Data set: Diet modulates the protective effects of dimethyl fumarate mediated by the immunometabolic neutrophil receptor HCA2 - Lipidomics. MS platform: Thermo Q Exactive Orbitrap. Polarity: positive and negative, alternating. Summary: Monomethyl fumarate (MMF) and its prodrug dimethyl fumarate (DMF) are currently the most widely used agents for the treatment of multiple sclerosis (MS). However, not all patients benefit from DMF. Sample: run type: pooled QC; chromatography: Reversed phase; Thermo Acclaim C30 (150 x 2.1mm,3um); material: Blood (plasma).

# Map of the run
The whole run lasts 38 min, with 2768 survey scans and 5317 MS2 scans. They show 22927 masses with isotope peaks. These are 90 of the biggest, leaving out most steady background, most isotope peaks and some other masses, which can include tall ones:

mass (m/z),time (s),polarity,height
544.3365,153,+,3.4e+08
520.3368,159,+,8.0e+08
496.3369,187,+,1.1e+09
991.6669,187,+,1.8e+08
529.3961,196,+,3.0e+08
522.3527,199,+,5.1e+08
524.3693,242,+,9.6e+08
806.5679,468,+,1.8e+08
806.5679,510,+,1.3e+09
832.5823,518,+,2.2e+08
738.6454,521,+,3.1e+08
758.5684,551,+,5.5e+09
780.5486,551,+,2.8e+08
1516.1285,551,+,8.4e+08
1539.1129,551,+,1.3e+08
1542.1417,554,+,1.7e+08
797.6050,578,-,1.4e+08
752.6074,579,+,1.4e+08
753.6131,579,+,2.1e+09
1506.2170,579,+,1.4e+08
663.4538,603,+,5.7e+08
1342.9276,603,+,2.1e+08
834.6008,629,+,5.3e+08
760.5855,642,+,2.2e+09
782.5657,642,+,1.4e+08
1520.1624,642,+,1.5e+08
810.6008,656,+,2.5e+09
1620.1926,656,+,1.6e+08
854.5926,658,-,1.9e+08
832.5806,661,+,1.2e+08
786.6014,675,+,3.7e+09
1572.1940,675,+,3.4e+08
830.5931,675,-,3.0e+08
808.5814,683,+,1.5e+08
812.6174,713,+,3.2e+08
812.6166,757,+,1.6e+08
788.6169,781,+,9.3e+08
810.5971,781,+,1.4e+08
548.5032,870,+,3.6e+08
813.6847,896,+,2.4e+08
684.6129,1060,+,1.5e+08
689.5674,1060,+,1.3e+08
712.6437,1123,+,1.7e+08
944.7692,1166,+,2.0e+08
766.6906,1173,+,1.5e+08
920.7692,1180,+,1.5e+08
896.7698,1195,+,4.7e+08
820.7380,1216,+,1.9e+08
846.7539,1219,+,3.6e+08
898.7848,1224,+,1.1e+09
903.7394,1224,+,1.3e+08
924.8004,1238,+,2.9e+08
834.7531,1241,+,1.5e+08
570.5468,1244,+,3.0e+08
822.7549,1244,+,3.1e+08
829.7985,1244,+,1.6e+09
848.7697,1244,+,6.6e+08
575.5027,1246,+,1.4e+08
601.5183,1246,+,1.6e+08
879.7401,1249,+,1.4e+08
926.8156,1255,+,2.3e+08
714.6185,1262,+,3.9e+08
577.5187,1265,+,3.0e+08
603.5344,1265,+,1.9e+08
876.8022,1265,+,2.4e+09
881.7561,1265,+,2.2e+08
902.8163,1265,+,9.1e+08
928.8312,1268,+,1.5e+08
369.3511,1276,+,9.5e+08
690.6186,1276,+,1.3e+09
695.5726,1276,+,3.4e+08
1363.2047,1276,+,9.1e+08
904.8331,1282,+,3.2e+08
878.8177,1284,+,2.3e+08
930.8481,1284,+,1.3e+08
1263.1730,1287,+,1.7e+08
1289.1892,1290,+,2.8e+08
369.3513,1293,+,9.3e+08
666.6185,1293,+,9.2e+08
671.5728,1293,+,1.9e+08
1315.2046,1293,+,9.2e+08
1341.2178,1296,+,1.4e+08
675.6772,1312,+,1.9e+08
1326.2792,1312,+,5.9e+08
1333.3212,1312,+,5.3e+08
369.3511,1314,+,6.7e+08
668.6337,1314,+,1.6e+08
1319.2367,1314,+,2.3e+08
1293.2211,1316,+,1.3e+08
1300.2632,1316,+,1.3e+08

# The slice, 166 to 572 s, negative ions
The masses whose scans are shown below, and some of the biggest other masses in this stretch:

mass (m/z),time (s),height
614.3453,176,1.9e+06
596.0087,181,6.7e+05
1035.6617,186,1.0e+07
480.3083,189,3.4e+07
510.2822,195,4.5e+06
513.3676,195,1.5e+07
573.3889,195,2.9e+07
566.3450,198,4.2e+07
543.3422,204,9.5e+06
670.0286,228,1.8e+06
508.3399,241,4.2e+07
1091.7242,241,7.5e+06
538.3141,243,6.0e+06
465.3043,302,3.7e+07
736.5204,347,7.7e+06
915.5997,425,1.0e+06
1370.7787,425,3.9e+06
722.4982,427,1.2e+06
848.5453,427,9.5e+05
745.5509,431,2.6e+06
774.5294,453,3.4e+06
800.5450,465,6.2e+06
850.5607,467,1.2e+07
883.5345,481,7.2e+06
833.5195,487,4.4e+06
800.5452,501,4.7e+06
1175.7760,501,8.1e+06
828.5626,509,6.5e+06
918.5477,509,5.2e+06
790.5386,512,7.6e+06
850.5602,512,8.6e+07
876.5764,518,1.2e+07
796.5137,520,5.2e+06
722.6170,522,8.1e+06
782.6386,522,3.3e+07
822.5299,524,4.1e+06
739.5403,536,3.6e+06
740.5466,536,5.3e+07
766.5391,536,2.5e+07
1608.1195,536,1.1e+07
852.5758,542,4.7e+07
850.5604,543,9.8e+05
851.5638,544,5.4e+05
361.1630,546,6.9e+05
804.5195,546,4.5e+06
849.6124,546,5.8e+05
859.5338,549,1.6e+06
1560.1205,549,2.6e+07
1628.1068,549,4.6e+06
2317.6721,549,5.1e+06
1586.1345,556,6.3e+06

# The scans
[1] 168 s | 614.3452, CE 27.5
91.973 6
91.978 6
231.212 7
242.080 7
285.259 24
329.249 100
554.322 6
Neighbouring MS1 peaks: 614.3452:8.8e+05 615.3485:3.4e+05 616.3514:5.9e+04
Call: Likely the lipid LPC 22:5 (C30H52NO7P, [M+HCOO]-). (p = 0.89).
Peak formulas, by exact mass:
  329.249 C22H33O2-
  285.259 C21H33-
  242.080 C7H17NO6P-
  231.212 C17H27-

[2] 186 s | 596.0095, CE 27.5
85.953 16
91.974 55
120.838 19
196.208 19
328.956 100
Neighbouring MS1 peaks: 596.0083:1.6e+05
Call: Reads as inorganic or metal-containing ion. (p = 0.65)

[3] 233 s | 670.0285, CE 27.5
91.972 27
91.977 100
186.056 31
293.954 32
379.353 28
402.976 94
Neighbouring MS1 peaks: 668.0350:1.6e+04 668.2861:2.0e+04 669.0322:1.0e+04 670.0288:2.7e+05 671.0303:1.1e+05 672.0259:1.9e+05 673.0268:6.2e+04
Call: Reads as inorganic or metal-containing ion. (p = 0.65)

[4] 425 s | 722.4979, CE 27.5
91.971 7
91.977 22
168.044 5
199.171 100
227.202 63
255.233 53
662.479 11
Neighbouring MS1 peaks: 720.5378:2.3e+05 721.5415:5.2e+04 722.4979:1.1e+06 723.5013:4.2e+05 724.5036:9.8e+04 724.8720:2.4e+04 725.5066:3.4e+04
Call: phosphatidylcholine; PC 28:0; C36H72NO8P; [M+HCOO]-.
Peak formulas, by exact mass:
  662.479 C35H69NO8P-
  255.233 C16H31O2-
  227.202 C14H27O2-
  199.171 C12H23O2-
  168.044 C4H11NO4P-

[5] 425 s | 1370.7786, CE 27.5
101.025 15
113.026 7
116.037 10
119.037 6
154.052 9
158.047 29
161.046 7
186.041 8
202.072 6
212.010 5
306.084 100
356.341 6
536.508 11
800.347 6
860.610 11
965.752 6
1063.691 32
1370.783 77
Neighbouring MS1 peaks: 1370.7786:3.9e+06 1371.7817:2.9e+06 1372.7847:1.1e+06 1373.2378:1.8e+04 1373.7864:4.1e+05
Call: Ion formula C65H116N3O27-; adduct and structure open. (p = 0.93). Likely class: Sphingolipids.
Peak formulas, by exact mass:
  1370.783 C65H116N3O27- (precursor)
  306.084 C11H16NO9-
  202.072 C8H12NO5-
  186.041 C7H8NO5-
  161.046 C6H9O5-
  158.047 C6H8NO4-
  154.052 C7H8NO3-
  113.026 C5H5O3-
  101.025 C4H5O3-

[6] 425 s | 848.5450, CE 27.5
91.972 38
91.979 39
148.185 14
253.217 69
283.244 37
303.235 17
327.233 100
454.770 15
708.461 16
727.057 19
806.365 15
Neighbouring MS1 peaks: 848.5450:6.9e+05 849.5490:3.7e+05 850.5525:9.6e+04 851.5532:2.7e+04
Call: Likely formula C46H78NO8P ([M+HCOO]-, ion C47H79NO10P-). (p = 0.96).
Peak formulas, by exact mass:
  708.461 C39H67NO8P-
  303.235 C20H31O2-
  283.244 C21H31-
  253.217 C16H29O2-

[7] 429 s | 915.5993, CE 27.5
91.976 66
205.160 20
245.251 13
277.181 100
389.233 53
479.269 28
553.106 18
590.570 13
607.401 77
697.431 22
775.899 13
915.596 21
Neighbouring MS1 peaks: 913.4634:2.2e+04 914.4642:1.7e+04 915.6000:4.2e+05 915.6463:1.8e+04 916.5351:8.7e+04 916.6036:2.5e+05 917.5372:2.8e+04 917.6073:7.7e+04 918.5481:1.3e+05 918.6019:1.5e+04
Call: Likely formula C56H84O10 ([M-H]-, ion C56H83O10-). (p = 0.90). Likely class: Benzene and substituted derivatives.
Structure candidates for C56H84O10 [M-H]-, most likely first:
  CC(C)(C)c1cc(CCC(=O)OCC(CO)(COC(=O)CCc2cc(C(C)(C)C)c(O)c(C(C)(C)C)c2)COC(=O)CCc2cc(C(C)(C)C)c(O)c(C(C)(C)C)c2)cc(C(C)(C)C)c1O (0.46)
  something else (0.54)
Peak formulas, by exact mass:
  915.596 C56H83O10- (precursor)
  697.431 C41H61O9-
  607.401 C38H55O6-
  479.269 C26H39O8-
  389.233 C23H33O5-
  277.181 C17H25O3-
  245.251 C15H33O2-
  205.160 C14H21O-

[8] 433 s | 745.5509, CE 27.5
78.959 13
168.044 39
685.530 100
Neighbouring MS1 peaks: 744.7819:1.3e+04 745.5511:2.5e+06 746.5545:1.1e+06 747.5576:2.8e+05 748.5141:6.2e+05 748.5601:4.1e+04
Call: Lipid: SM 34:2;O2 (C39H77N2O6P, [M+HCOO]-). Sum composition; the individual chains are not resolved.
Peak formulas, by exact mass:
  685.530 C38H74N2O6P-
  168.044 C4H11NO4P-
  78.959 O3P-

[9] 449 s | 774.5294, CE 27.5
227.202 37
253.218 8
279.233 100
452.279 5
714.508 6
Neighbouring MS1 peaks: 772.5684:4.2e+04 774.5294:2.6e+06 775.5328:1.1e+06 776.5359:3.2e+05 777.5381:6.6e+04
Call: Lipid: PC 14:0_18:2 (C40H76NO8P, [M+HCOO]-).
Peak formulas, by exact mass:
  714.508 C39H73NO8P-
  452.279 C21H43NO7P-
  279.233 C18H31O2-
  253.218 C16H29O2-
  227.202 C14H27O2-

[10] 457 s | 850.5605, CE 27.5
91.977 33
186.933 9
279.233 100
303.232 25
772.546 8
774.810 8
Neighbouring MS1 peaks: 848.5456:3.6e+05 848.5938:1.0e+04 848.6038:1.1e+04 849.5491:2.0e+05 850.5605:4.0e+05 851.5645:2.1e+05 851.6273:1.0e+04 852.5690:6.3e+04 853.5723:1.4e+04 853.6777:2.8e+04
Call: Likely the lipid PC 38:6 (C46H80NO8P, [M+HCOO]-). (p = 0.81).
Peak formulas, by exact mass:
  303.232 C20H31O2-
  279.233 C18H31O2-

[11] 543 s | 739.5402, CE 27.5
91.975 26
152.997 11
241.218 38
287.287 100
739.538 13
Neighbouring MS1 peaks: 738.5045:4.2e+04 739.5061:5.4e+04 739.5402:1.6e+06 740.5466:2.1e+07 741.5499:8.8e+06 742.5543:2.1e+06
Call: No annotation.

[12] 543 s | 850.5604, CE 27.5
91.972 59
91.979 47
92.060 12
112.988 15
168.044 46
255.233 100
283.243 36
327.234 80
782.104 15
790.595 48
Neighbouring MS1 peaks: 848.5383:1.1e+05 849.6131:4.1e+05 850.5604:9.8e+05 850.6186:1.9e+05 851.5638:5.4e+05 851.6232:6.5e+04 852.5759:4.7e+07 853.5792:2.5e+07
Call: Likely the lipid PC 38:6 (C46H80NO8P, [M+HCOO]-). (p = 0.80).
Peak formulas, by exact mass:
  283.243 C21H31-
  255.233 C16H31O2-
  168.044 C4H11NO4P-
  112.988 C4HO4-

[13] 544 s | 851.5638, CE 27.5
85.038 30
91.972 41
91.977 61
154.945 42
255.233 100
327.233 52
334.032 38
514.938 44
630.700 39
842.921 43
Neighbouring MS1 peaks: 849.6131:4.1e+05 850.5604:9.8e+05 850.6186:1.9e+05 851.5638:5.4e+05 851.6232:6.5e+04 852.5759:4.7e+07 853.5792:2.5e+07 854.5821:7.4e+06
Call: Ion formula probably C47H81NO10P-. What was isolated is the M+1 isotope of that ion.

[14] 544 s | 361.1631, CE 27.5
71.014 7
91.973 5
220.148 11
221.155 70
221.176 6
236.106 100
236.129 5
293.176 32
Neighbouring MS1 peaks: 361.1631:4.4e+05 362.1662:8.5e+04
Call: Ion formula probably C18H26NaO6-. This ion alone may not settle the call. (p = 0.73).
Peak formulas, by exact mass:
  236.106 C13H16O4-•
  221.155 C14H21O2-
  220.148 C14H20O2-•
  71.014 C3H3O2-

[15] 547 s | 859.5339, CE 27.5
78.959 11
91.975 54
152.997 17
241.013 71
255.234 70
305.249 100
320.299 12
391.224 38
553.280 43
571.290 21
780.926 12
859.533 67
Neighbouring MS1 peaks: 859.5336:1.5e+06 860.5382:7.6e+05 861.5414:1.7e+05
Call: Fragments are those of a phosphatidylinositol. Mass fits PI 16:0_20:3, C45H81O13P, as [M-H]-.
Peak formulas, by exact mass:
  859.533 C45H80O13P- (precursor)
  571.290 C25H48O12P-
  553.280 C25H46O11P-
  391.224 C19H36O6P-
  305.249 C20H33O2-
  255.234 C16H31O2-
  241.013 C6H10O8P-
  152.997 C3H6O5P-
  78.959 O3P-

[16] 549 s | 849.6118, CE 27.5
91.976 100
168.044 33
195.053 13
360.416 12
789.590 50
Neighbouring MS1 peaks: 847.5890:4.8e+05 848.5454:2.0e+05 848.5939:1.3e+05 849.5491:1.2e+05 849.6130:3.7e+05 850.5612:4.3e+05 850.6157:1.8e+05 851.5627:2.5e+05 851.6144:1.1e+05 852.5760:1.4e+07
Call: A weak lead: SM 42:6;O2, C47H85N2O6P, [M+HCOO]-. This scan alone may not settle the call. (p = 0.67).
Peak formulas, by exact mass:
  789.590 C46H82N2O6P-
  168.044 C4H11NO4P-

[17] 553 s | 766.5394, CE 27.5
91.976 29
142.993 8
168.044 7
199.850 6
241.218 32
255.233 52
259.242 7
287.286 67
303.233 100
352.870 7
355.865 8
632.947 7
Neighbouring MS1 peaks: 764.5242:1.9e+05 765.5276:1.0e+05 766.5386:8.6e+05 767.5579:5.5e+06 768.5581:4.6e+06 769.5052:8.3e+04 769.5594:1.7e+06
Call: Likely formula C43H78NO8P ([M-H]-, ion C43H77NO8P-). (p = 0.98).
Peak formulas, by exact mass:
  303.233 C20H31O2-
  255.233 C16H31O2-
  241.218 C15H29O2-
  168.044 C4H11NO4P-

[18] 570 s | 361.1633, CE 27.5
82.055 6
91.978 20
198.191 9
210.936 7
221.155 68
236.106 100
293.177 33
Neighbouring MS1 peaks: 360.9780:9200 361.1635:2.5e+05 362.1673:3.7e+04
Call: Ion formula probably C18H26NaO6-. This ion alone may not settle the call. (p = 0.82).
Peak formulas, by exact mass:
  293.177 C17H25O4-
  236.106 C13H16O4-•
  221.155 C14H21O2-

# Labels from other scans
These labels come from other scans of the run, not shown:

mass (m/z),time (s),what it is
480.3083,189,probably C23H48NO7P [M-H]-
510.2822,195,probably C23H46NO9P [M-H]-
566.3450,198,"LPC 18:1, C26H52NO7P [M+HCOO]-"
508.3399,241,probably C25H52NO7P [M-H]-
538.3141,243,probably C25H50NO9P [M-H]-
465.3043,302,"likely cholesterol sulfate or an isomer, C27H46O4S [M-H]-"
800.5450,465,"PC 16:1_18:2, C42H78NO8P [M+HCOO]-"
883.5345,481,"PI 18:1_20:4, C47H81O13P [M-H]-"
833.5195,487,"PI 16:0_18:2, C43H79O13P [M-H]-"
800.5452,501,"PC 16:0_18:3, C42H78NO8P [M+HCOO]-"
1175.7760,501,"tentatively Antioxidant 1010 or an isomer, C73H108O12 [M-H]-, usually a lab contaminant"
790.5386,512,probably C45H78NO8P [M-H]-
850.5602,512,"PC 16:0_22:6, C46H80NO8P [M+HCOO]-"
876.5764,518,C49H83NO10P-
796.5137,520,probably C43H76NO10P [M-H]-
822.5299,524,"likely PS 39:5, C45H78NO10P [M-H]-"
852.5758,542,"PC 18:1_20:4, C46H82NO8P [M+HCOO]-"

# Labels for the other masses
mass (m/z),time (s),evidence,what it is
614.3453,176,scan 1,"likely LPC 22:5, C30H52NO7P [M+HCOO]-"
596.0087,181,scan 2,probably an inorganic or metal-containing ion
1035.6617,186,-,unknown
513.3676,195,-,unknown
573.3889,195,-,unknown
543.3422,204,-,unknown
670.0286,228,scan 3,probably an inorganic or metal-containing ion
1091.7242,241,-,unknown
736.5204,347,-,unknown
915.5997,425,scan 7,probably C56H84O10 [M-H]-
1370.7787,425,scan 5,C65H116N3O27-
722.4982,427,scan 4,"PC 28:0, C36H72NO8P [M+HCOO]-"
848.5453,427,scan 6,probably C46H78NO8P [M+HCOO]-
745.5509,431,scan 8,"SM 34:2;O2, C39H77N2O6P [M+HCOO]-"
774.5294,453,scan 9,"PC 14:0_18:2, C40H76NO8P [M+HCOO]-"
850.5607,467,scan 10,"likely PC 38:6, C46H80NO8P [M+HCOO]-"
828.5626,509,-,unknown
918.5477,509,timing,probably [M+HCOO+HCOONa]- of the molecule that gives 850.5602 (PC 16:0_22:6)
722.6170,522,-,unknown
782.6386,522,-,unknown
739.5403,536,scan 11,unknown
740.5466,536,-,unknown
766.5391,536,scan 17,probably C43H78NO8P [M-H]-
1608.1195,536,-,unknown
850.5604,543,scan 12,"likely PC 38:6, C46H80NO8P [M+HCOO]-"
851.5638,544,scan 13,perhaps an isotope peak of C47H81NO10P-
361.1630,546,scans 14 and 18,tentatively C18H26NaO6-
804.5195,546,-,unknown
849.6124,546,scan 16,"tentatively SM 42:6;O2, C47H85N2O6P [M+HCOO]-"
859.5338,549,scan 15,"PI 16:0_20:3, C45H81O13P [M-H]-"
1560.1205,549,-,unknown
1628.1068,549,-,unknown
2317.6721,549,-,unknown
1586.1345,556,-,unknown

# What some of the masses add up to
- At 512 s, 2 masses probably come from one molecule, PC 16:0_22:6 (C46H80NO8P): 850.5602 [M+HCOO]- and 918.5477 [M+HCOO+HCOONa]-.